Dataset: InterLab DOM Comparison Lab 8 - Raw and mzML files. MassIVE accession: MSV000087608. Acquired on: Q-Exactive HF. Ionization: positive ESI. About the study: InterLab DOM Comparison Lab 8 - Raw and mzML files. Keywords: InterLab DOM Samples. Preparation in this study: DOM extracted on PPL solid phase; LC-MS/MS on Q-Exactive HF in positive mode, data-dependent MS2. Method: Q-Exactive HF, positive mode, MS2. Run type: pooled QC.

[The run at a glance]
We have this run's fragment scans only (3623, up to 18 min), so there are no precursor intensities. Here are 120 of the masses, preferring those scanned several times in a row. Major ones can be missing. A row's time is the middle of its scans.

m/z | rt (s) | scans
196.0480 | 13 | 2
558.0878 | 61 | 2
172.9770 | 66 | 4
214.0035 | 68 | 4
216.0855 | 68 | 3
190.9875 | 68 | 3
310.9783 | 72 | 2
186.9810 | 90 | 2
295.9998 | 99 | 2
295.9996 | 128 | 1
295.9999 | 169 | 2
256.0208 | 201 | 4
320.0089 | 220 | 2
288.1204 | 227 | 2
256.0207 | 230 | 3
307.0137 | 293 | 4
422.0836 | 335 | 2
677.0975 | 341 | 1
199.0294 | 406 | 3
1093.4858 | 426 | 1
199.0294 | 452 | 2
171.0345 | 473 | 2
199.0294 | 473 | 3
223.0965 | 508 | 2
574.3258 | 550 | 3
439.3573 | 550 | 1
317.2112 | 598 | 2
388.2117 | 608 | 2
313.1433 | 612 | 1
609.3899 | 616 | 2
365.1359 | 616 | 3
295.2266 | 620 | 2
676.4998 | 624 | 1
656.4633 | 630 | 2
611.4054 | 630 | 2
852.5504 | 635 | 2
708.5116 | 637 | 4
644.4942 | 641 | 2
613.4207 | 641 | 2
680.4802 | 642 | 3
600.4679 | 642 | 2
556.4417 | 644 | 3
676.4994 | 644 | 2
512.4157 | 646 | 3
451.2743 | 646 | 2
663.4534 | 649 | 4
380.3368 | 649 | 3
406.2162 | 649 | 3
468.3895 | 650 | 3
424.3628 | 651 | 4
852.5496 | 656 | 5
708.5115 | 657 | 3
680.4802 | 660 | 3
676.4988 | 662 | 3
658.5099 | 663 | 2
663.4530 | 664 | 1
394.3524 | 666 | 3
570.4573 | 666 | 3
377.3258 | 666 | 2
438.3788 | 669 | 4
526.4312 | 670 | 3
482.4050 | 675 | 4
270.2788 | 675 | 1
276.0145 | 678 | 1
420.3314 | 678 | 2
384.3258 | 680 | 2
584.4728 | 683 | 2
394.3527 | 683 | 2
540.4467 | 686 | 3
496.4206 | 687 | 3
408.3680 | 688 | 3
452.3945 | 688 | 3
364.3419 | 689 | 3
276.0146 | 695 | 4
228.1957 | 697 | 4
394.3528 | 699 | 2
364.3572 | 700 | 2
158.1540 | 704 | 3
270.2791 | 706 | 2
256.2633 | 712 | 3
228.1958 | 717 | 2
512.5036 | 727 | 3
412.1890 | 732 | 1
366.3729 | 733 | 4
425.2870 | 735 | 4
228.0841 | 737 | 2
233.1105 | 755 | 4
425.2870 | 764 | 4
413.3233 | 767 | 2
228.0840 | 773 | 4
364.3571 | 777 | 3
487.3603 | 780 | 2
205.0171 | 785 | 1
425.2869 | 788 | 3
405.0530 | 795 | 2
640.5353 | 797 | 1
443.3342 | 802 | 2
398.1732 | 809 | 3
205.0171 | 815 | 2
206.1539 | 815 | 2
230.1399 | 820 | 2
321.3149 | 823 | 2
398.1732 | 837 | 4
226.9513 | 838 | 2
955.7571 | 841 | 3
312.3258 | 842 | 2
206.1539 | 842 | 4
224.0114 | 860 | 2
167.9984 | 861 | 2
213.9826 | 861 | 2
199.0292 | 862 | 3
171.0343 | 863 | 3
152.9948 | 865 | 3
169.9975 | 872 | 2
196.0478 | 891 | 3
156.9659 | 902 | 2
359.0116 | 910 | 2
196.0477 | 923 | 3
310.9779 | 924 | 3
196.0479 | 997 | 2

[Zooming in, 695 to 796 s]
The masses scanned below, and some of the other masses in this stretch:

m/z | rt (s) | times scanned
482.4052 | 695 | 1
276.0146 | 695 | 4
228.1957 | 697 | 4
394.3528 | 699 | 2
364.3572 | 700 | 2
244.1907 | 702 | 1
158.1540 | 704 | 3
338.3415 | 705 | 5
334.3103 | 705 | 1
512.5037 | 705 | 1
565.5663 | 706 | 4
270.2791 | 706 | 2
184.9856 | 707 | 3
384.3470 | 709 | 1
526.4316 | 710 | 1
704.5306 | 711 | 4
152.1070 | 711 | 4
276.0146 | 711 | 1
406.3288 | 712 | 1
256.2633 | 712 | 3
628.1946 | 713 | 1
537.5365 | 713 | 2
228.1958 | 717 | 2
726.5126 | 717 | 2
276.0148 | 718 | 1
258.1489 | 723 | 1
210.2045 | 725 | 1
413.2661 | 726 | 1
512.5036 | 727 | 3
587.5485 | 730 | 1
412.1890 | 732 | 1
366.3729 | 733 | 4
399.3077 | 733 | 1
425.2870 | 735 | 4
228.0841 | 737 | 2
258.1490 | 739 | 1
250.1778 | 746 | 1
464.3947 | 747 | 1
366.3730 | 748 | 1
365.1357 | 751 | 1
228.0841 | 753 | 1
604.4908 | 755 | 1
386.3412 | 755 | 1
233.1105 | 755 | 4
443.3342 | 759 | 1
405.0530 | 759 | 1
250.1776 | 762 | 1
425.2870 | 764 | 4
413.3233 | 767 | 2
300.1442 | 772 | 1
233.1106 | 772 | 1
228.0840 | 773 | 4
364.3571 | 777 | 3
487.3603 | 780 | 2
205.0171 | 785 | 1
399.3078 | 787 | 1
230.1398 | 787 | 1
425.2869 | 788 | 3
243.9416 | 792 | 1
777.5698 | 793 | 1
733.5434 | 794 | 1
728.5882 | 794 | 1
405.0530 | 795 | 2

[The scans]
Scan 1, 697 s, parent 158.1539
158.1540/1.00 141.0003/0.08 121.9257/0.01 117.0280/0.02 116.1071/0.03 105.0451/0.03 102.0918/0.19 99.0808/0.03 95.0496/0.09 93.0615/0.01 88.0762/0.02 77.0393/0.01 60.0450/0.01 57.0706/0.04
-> Best ion formula, uncertain: C9H20NO+.
Peak formulas, by exact mass: 57.0706 = C4H9+ (loss of C5H11NO) | 60.0450 = C2H6NO+ (loss of C7H14) | 88.0762 = C4H10NO+ (loss of C5H10) | 99.0808 = C6H11O+ (loss of C3H9N) | 102.0918 = C5H12NO+ (loss of C4H8) | 116.1071 = C6H14NO+ (loss of C3H6) | 158.1540 = C9H20NO+ (precursor)

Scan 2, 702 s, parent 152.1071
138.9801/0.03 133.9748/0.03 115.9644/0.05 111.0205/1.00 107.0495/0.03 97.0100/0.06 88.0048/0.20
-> Best ion formula, uncertain: C9H14NO+. Some main peaks are unassigned, so the spectrum may be mixed.

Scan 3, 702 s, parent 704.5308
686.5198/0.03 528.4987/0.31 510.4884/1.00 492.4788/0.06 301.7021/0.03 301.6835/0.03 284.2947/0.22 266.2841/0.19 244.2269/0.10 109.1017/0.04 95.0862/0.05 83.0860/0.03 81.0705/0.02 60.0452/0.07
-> [M+H]+ of C38H73NO10; a weak lead is Alpha-Galactouronosylceramide II, CCCCCCCCCCCCCCCC(O)C(COC1OC(C(=O)O)C(O)C(O)C1O)NC(=O)C(O)CCCCCCCCCCCC or something close to it. Likely class: Sphingolipids.
Peak formulas, by exact mass: 60.0452 = C2H6NO+ | 95.0862 = C7H11+ | 109.1017 = C8H13+ | 244.2269 = C14H30NO2+ | 266.2841 = C18H36N+ | 284.2947 = C18H38NO+ | 492.4788 = C32H62NO2+ | 510.4884 = C32H64NO3+ (loss of C6H10O7) | 528.4987 = C32H66NO4+ (loss of C6H8O6)

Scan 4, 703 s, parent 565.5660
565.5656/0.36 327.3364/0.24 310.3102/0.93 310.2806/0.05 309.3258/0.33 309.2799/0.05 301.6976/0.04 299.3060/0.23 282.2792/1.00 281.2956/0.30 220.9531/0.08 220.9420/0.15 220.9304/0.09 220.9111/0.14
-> Likely N-[2-(hexadecanoylamino)ethyl]octadecanamide, CCCCCCCCCCCCCCCCCC(=O)NCCNC(=O)CCCCCCCCCCCCCCC or a close isomer (C36H72N2O2, [M+H]+).

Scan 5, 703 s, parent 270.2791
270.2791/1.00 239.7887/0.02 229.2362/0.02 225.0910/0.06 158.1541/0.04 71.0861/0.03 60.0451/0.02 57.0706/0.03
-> Composition C17H36NO+; not identified further.
Chance of each structure for C17H35NO [M+H]+: 0.11 7-methyl-N-octyloctanamide, CCCCCCCCNC(=O)CCCCCC(C)C | 0.05 Capsi-amide, CC(=O)NCCCCCCCCCCCCC(C)C | 0.04 N,N-bis(2-ethylhexyl)formamide, CCCCC(CC)CN(C=O)CC(CC)CCCC | 0.80 none of these
Peak formulas, by exact mass: 57.0706 = C4H9+ | 60.0451 = C2H6NO+ | 71.0861 = C5H11+ (loss of C12H25NO) | 158.1541 = C9H20NO+ (loss of C8H16) | 270.2791 = C17H36NO+ (precursor)

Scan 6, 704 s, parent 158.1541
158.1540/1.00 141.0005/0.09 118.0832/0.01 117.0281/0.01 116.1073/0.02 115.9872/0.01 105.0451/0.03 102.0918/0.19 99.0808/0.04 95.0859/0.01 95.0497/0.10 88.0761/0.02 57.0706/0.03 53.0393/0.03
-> Best ion formula, uncertain: C9H20NO+.
Peak formulas, by exact mass: 53.0393 = C4H5+ | 57.0706 = C4H9+ (loss of C5H11NO) | 88.0761 = C4H10NO+ (loss of C5H10) | 95.0859 = C7H11+ | 99.0808 = C6H11O+ (loss of C3H9N) | 102.0918 = C5H12NO+ (loss of C4H8) | 116.1073 = C6H14NO+ (loss of C3H6) | 158.1540 = C9H20NO+ (precursor)

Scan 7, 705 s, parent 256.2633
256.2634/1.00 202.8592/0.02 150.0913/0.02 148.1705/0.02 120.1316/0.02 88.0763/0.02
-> Composition C16H34NO+; not identified further. This scan alone may not settle the call.

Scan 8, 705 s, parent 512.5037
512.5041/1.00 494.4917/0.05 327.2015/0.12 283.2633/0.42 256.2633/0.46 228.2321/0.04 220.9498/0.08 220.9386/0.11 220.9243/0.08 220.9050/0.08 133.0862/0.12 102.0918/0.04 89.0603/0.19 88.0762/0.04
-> Best ion formula, uncertain: C32H66NO3+. May be an in-source fragment.
Peak formulas, by exact mass: 88.0762 = C4H10NO+ | 102.0918 = C5H12NO+ | 228.2321 = C14H30NO+ | 256.2633 = C16H34NO+ | 283.2633 = C18H35O2+ | 512.5041 = C32H66NO3+ (precursor)

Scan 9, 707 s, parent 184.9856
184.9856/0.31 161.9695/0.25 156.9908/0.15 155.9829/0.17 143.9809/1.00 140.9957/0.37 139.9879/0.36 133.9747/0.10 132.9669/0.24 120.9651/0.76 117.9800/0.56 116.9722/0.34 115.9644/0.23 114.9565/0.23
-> Precursor loses CO to 156.9908, CO2 to 140.9957. Formula: undetermined. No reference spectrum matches.

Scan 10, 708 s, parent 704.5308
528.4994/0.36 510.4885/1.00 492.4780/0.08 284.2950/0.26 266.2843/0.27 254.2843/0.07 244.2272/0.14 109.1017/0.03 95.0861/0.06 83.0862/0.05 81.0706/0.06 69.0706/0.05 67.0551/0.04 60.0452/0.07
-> [M+H]+ of C38H73NO10; a weak lead is Alpha-Galactouronosylceramide II, CCCCCCCCCCCCCCCC(O)C(COC1OC(C(=O)O)C(O)C(O)C1O)NC(=O)C(O)CCCCCCCCCCCC or something close to it. Likely class: Sphingolipids.
Peak formulas, by exact mass: 60.0452 = C2H6NO+ | 69.0706 = C5H9+ | 81.0706 = C6H9+ | 83.0862 = C6H11+ | 95.0861 = C7H11+ | 244.2272 = C14H30NO2+ | 254.2843 = C17H36N+ | 266.2843 = C18H36N+ | 284.2950 = C18H38NO+ | 492.4780 = C32H62NO2+ | 510.4885 = C32H64NO3+ (loss of C6H10O7) | 528.4994 = C32H66NO4+ (loss of C6H8O6)

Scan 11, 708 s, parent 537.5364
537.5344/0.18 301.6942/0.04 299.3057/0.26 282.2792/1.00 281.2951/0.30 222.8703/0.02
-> Likely N-[2-(hexadecanoylamino)ethyl]hexadecanamide, CCCCCCCCCCCCCCCC(=O)NCCNC(=O)CCCCCCCCCCCCCCC or a close isomer (C34H68N2O2, [M+H]+). Likely class: Fatty Acyls.
Peak formulas, by exact mass: 281.2951 = C18H37N2+ | 282.2792 = C18H36NO+ | 299.3057 = C18H39N2O+ | 537.5344 = C34H69N2O2+ (precursor)

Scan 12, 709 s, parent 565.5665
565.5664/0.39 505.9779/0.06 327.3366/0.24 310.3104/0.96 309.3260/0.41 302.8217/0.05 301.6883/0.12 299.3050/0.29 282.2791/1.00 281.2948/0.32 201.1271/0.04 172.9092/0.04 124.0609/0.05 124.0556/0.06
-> Likely N-[2-(hexadecanoylamino)ethyl]octadecanamide, CCCCCCCCCCCCCCCCCC(=O)NCCNC(=O)CCCCCCCCCCCCCCC or a close isomer (C36H72N2O2, [M+H]+).
Peak formulas, by exact mass: 282.2791 = C18H36NO+ | 310.3104 = C20H40NO+ | 565.5664 = C36H73N2O2+ (precursor)

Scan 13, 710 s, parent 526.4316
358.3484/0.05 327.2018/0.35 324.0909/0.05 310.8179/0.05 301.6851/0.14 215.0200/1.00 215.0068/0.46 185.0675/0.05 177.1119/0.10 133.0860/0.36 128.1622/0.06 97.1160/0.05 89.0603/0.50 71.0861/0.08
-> Best ion formula, uncertain: C27H60NO8+. This spectrum alone may not be enough to confirm it.

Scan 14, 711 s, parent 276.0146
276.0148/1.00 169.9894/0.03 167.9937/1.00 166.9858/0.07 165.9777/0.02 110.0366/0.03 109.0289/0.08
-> Best ion formula, uncertain: C13H10NO2S2+. Likely class: Benzothiazoles.
Chance of each structure for C13H9NO2S2 [M+H]+: 0.25 2-(1,3-benzothiazol-2-ylsulfanyl)benzene-1,4-diol, Oc1ccc(O)c(Sc2nc3ccccc3s2)c1 | 0.75 none of these
Peak formulas, by exact mass: 109.0289 = C6H5O2+ (loss of C7H5NS2) | 167.9937 = C7H6NS2+ (loss of C6H4O2) | 276.0148 = C13H10NO2S2+ (precursor)

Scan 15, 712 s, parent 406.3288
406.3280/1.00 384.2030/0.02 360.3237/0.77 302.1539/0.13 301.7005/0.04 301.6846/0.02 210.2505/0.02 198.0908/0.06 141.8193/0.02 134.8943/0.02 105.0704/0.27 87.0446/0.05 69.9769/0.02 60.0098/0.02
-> [M+Na]+ of C23H45NO3; a weak lead is 4-hydroxy-1-octadecylpyrrolidine-2-carboxylic acid, CCCCCCCCCCCCCCCCCCN1CC(O)CC1C(=O)O or something close to it.
Peak formulas, by exact mass: 87.0446 = C4H7O2+ | 105.0704 = C8H9+ | 360.3237 = C22H43NNaO+ (loss of CH2O2) | 406.3280 = C23H45NNaO3+ (precursor)

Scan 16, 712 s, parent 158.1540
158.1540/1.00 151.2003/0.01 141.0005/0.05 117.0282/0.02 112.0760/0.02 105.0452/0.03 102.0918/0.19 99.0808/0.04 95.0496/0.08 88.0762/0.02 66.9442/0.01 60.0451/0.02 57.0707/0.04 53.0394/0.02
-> Best ion formula, uncertain: C9H20NO+.
Peak formulas, by exact mass: 53.0394 = C4H5+ | 57.0707 = C4H9+ (loss of C5H11NO) | 60.0451 = C2H6NO+ (loss of C7H14) | 88.0762 = C4H10NO+ (loss of C5H10) | 99.0808 = C6H11O+ (loss of C3H9N) | 102.0918 = C5H12NO+ (loss of C4H8) | 158.1540 = C9H20NO+ (precursor)

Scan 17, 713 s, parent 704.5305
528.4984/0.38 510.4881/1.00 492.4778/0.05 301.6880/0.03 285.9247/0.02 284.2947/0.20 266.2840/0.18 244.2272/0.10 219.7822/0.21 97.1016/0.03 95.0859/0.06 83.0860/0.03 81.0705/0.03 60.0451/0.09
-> [M+H]+ of C38H73NO10; a weak lead is Alpha-Galactouronosylceramide II, CCCCCCCCCCCCCCCC(O)C(COC1OC(C(=O)O)C(O)C(O)C1O)NC(=O)C(O)CCCCCCCCCCCC or something close to it. Likely class: Sphingolipids.
Peak formulas, by exact mass: 60.0451 = C2H6NO+ | 95.0859 = C7H11+ | 244.2272 = C14H30NO2+ | 266.2840 = C18H36N+ | 284.2947 = C18H38NO+ | 492.4778 = C32H62NO2+ | 510.4881 = C32H64NO3+ (loss of C6H10O7) | 528.4984 = C32H66NO4+ (loss of C6H8O6)

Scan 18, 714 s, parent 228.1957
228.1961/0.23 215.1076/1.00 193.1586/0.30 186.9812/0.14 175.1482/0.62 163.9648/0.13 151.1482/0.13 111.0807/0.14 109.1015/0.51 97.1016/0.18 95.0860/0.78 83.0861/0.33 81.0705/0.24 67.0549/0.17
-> Composition C13H26NO2+; not identified further. Likely class: Fatty Acyls.
Peak formulas, by exact mass: 67.0549 = C5H7+ (loss of C8H19NO2) | 81.0705 = C6H9+ (loss of C7H17NO2) | 83.0861 = C6H11+ (loss of C7H15NO2) | 95.0860 = C7H11+ (loss of C6H15NO2) | 97.1016 = C7H13+ (loss of C6H13NO2) | 109.1015 = C8H13+ (loss of C5H13NO2) | 111.0807 = C7H11O+ (loss of C6H15NO) | 151.1482 = C11H19+ (loss of C2H7NO2) | 175.1482 = C13H19+ (loss of 2 H2O + NH3) | 193.1586 = C13H21O+ (loss of H2O + NH3) | 228.1961 = C13H26NO2+ (precursor)

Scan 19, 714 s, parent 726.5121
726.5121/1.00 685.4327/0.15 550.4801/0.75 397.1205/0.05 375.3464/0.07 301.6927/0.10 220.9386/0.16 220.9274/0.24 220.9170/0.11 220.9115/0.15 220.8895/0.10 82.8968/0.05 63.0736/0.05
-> Best ion formula, uncertain: C38H73NNaO10+. This scan alone may not settle the call.

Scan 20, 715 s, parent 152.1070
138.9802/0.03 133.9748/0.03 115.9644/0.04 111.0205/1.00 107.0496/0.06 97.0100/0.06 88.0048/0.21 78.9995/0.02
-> Best ion formula, uncertain: C9H14NO+. Some main peaks are unassigned, so the spectrum may be mixed.

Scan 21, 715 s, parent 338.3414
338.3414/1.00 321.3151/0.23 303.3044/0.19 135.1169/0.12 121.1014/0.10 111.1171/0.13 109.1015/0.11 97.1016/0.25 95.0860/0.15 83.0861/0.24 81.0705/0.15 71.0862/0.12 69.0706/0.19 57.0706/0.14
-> C22H44NO+; most likely C22H43NO as [M+H]+. No structure assigned. Likely class: Fatty Acyls.
Peak formulas, by exact mass: 57.0706 = C4H9+ | 69.0706 = C5H9+ | 71.0862 = C5H11+ | 81.0705 = C6H9+ | 83.0861 = C6H11+ | 95.0860 = C7H11+ | 97.1016 = C7H13+ | 109.1015 = C8H13+ | 111.1171 = C8H15+ | 121.1014 = C9H13+ | 135.1169 = C10H15+ | 321.3151 = C22H41O+ (loss of NH3) | 338.3414 = C22H44NO+ (precursor)

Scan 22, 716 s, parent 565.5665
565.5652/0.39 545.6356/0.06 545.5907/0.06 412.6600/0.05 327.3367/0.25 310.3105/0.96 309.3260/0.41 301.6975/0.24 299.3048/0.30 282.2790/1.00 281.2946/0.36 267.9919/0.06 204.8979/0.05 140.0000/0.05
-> Likely N-[2-(hexadecanoylamino)ethyl]octadecanamide, CCCCCCCCCCCCCCCCCC(=O)NCCNC(=O)CCCCCCCCCCCCCCC or a close isomer (C36H72N2O2, [M+H]+).
Peak formulas, by exact mass: 282.2790 = C18H36NO+ | 310.3105 = C20H40NO+ | 565.5652 = C36H73N2O2+ (precursor)

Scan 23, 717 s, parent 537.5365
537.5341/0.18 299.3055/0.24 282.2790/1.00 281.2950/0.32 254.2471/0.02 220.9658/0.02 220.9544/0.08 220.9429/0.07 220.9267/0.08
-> Likely N-[2-(hexadecanoylamino)ethyl]hexadecanamide, CCCCCCCCCCCCCCCC(=O)NCCNC(=O)CCCCCCCCCCCCCCC or a close isomer (C34H68N2O2, [M+H]+). Likely class: Fatty Acyls.
Peak formulas, by exact mass: 281.2950 = C18H37N2+ | 282.2790 = C18H36NO+ | 537.5341 = C34H69N2O2+ (precursor)

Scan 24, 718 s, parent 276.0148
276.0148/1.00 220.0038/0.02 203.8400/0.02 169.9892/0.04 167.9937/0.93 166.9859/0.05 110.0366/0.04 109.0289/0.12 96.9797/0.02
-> Best ion formula, uncertain: C13H10NO2S2+. Likely class: Benzothiazoles.
Chance of each structure for C13H9NO2S2 [M+H]+: 0.25 2-(1,3-benzothiazol-2-ylsulfanyl)benzene-1,4-diol, Oc1ccc(O)c(Sc2nc3ccccc3s2)c1 | 0.75 none of these
Peak formulas, by exact mass: 109.0289 = C6H5O2+ (loss of C7H5NS2) | 167.9937 = C7H6NS2+ (loss of C6H4O2) | 276.0148 = C13H10NO2S2+ (precursor)

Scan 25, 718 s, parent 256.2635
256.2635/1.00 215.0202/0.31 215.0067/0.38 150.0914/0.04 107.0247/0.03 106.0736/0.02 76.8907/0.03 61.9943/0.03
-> Best ion formula, uncertain: C16H34NO+. This scan alone may not settle the call.

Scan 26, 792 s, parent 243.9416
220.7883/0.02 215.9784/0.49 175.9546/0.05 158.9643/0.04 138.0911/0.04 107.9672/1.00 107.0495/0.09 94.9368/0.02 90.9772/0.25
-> Likely inorganic or metal-containing ion.

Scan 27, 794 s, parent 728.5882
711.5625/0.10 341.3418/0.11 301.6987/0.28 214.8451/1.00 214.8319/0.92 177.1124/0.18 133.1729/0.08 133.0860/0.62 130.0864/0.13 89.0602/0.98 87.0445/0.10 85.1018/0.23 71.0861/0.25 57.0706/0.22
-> C38H82NO11+; most likely C38H78O11 as [M+NH4]+. No structure assigned. Likely class: Organooxygen compounds.
Chance of each structure for C38H78O11 [M+NH4]+: 0.45 CCCCCCCCCCCCCCCCCCOCCOCCOCCOCCOCCOCCOCCOCCOCCOCCO | 0.55 none of these
Peak formulas, by exact mass: 57.0706 = C4H9+ | 71.0861 = C5H11+ | 85.1018 = C6H13+ | 87.0445 = C4H7O2+ | 341.3418 = C22H45O2+ | 711.5625 = C38H79O11+ (loss of NH3)

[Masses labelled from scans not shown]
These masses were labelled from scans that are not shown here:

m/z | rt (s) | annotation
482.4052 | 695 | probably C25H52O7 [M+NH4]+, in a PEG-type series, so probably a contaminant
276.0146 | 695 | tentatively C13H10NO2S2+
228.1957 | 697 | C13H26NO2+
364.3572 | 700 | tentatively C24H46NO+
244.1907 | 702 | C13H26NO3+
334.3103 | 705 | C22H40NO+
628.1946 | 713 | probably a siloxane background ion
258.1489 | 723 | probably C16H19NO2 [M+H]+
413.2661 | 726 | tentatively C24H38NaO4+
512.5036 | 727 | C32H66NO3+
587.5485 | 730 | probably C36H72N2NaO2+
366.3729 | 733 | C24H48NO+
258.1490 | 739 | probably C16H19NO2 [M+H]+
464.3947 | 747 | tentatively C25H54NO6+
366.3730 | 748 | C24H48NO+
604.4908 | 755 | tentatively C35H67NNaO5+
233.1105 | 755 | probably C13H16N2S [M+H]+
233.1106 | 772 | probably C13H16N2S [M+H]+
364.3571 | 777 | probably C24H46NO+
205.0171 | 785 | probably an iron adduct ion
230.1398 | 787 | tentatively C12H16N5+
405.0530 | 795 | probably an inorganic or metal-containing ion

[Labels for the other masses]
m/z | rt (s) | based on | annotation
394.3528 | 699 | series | likely a PEG-type polymer or detergent, in a series 44.026 Da apart in neutral mass
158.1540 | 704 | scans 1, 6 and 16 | tentatively C9H20NO+
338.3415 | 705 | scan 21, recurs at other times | probably C22H43NO [M+H]+ (perhaps background, or a peak's tail)
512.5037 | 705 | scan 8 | tentatively C32H66NO3+
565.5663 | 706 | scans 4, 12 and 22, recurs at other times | likely N-[2-(hexadecanoylamino)ethyl]octadecanamide or an isomer, C36H72N2O2 [M+H]+, usually a lab contaminant (perhaps background, or a peak's tail)
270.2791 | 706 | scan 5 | C17H36NO+
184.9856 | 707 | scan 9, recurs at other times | unlabelled (perhaps background, or a peak's tail)
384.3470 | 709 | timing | probably [M+H]+ of the molecule that gives 406.3288 (C23H45NO3)
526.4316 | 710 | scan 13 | tentatively C27H60NO8+, in a PEG-type series, so probably a contaminant
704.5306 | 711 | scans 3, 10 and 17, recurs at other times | tentatively Alpha-Galactouronosylceramide II or an isomer, C38H73NO10 [M+H]+ (perhaps background, or a peak's tail)
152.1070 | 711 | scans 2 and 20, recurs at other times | tentatively C9H14NO+ (the spectrum may be mixed) (perhaps background, or a peak's tail)
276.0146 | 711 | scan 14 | tentatively C13H10NO2S2+
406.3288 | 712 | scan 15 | tentatively 4-hydroxy-1-octadecylpyrrolidine-2-carboxylic acid or an isomer, C23H45NO3 [M+Na]+
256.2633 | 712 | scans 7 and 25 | probably C16H34NO+
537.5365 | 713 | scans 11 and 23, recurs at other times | likely N-[2-(hexadecanoylamino)ethyl]hexadecanamide or an isomer, C34H68N2O2 [M+H]+, usually a lab contaminant (perhaps background, or a peak's tail)
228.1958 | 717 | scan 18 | C13H26NO2+
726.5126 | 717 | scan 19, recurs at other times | tentatively C38H73NNaO10+ (perhaps background, or a peak's tail)
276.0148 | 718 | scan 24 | tentatively C13H10NO2S2+
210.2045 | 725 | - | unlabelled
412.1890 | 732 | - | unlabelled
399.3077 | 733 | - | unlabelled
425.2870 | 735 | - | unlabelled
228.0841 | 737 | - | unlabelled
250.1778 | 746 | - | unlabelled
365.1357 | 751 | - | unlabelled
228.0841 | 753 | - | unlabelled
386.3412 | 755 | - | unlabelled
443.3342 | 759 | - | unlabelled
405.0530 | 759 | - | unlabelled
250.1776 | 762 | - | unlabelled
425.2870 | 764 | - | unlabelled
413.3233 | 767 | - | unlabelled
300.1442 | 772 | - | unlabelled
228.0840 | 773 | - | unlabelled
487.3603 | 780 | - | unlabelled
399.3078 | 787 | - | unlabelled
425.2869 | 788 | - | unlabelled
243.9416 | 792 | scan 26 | probably an inorganic or metal-containing ion
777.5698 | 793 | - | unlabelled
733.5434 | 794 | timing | probably [M+Na]+ of the molecule that gives 728.5882 (C38H78O11)
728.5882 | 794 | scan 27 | probably C38H78O11 [M+NH4]+

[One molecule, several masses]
- At 712 s, 2 masses probably come from one molecule, tentatively 4-hydroxy-1-octadecylpyrrolidine-2-carboxylic acid or an isomer (C23H45NO3): 406.3288 [M+Na]+ and 384.3470 [M+H]+.
- At 794 s, 2 masses probably come from one molecule, C38H78O11: 728.5882 [M+NH4]+ and 733.5434 [M+Na]+.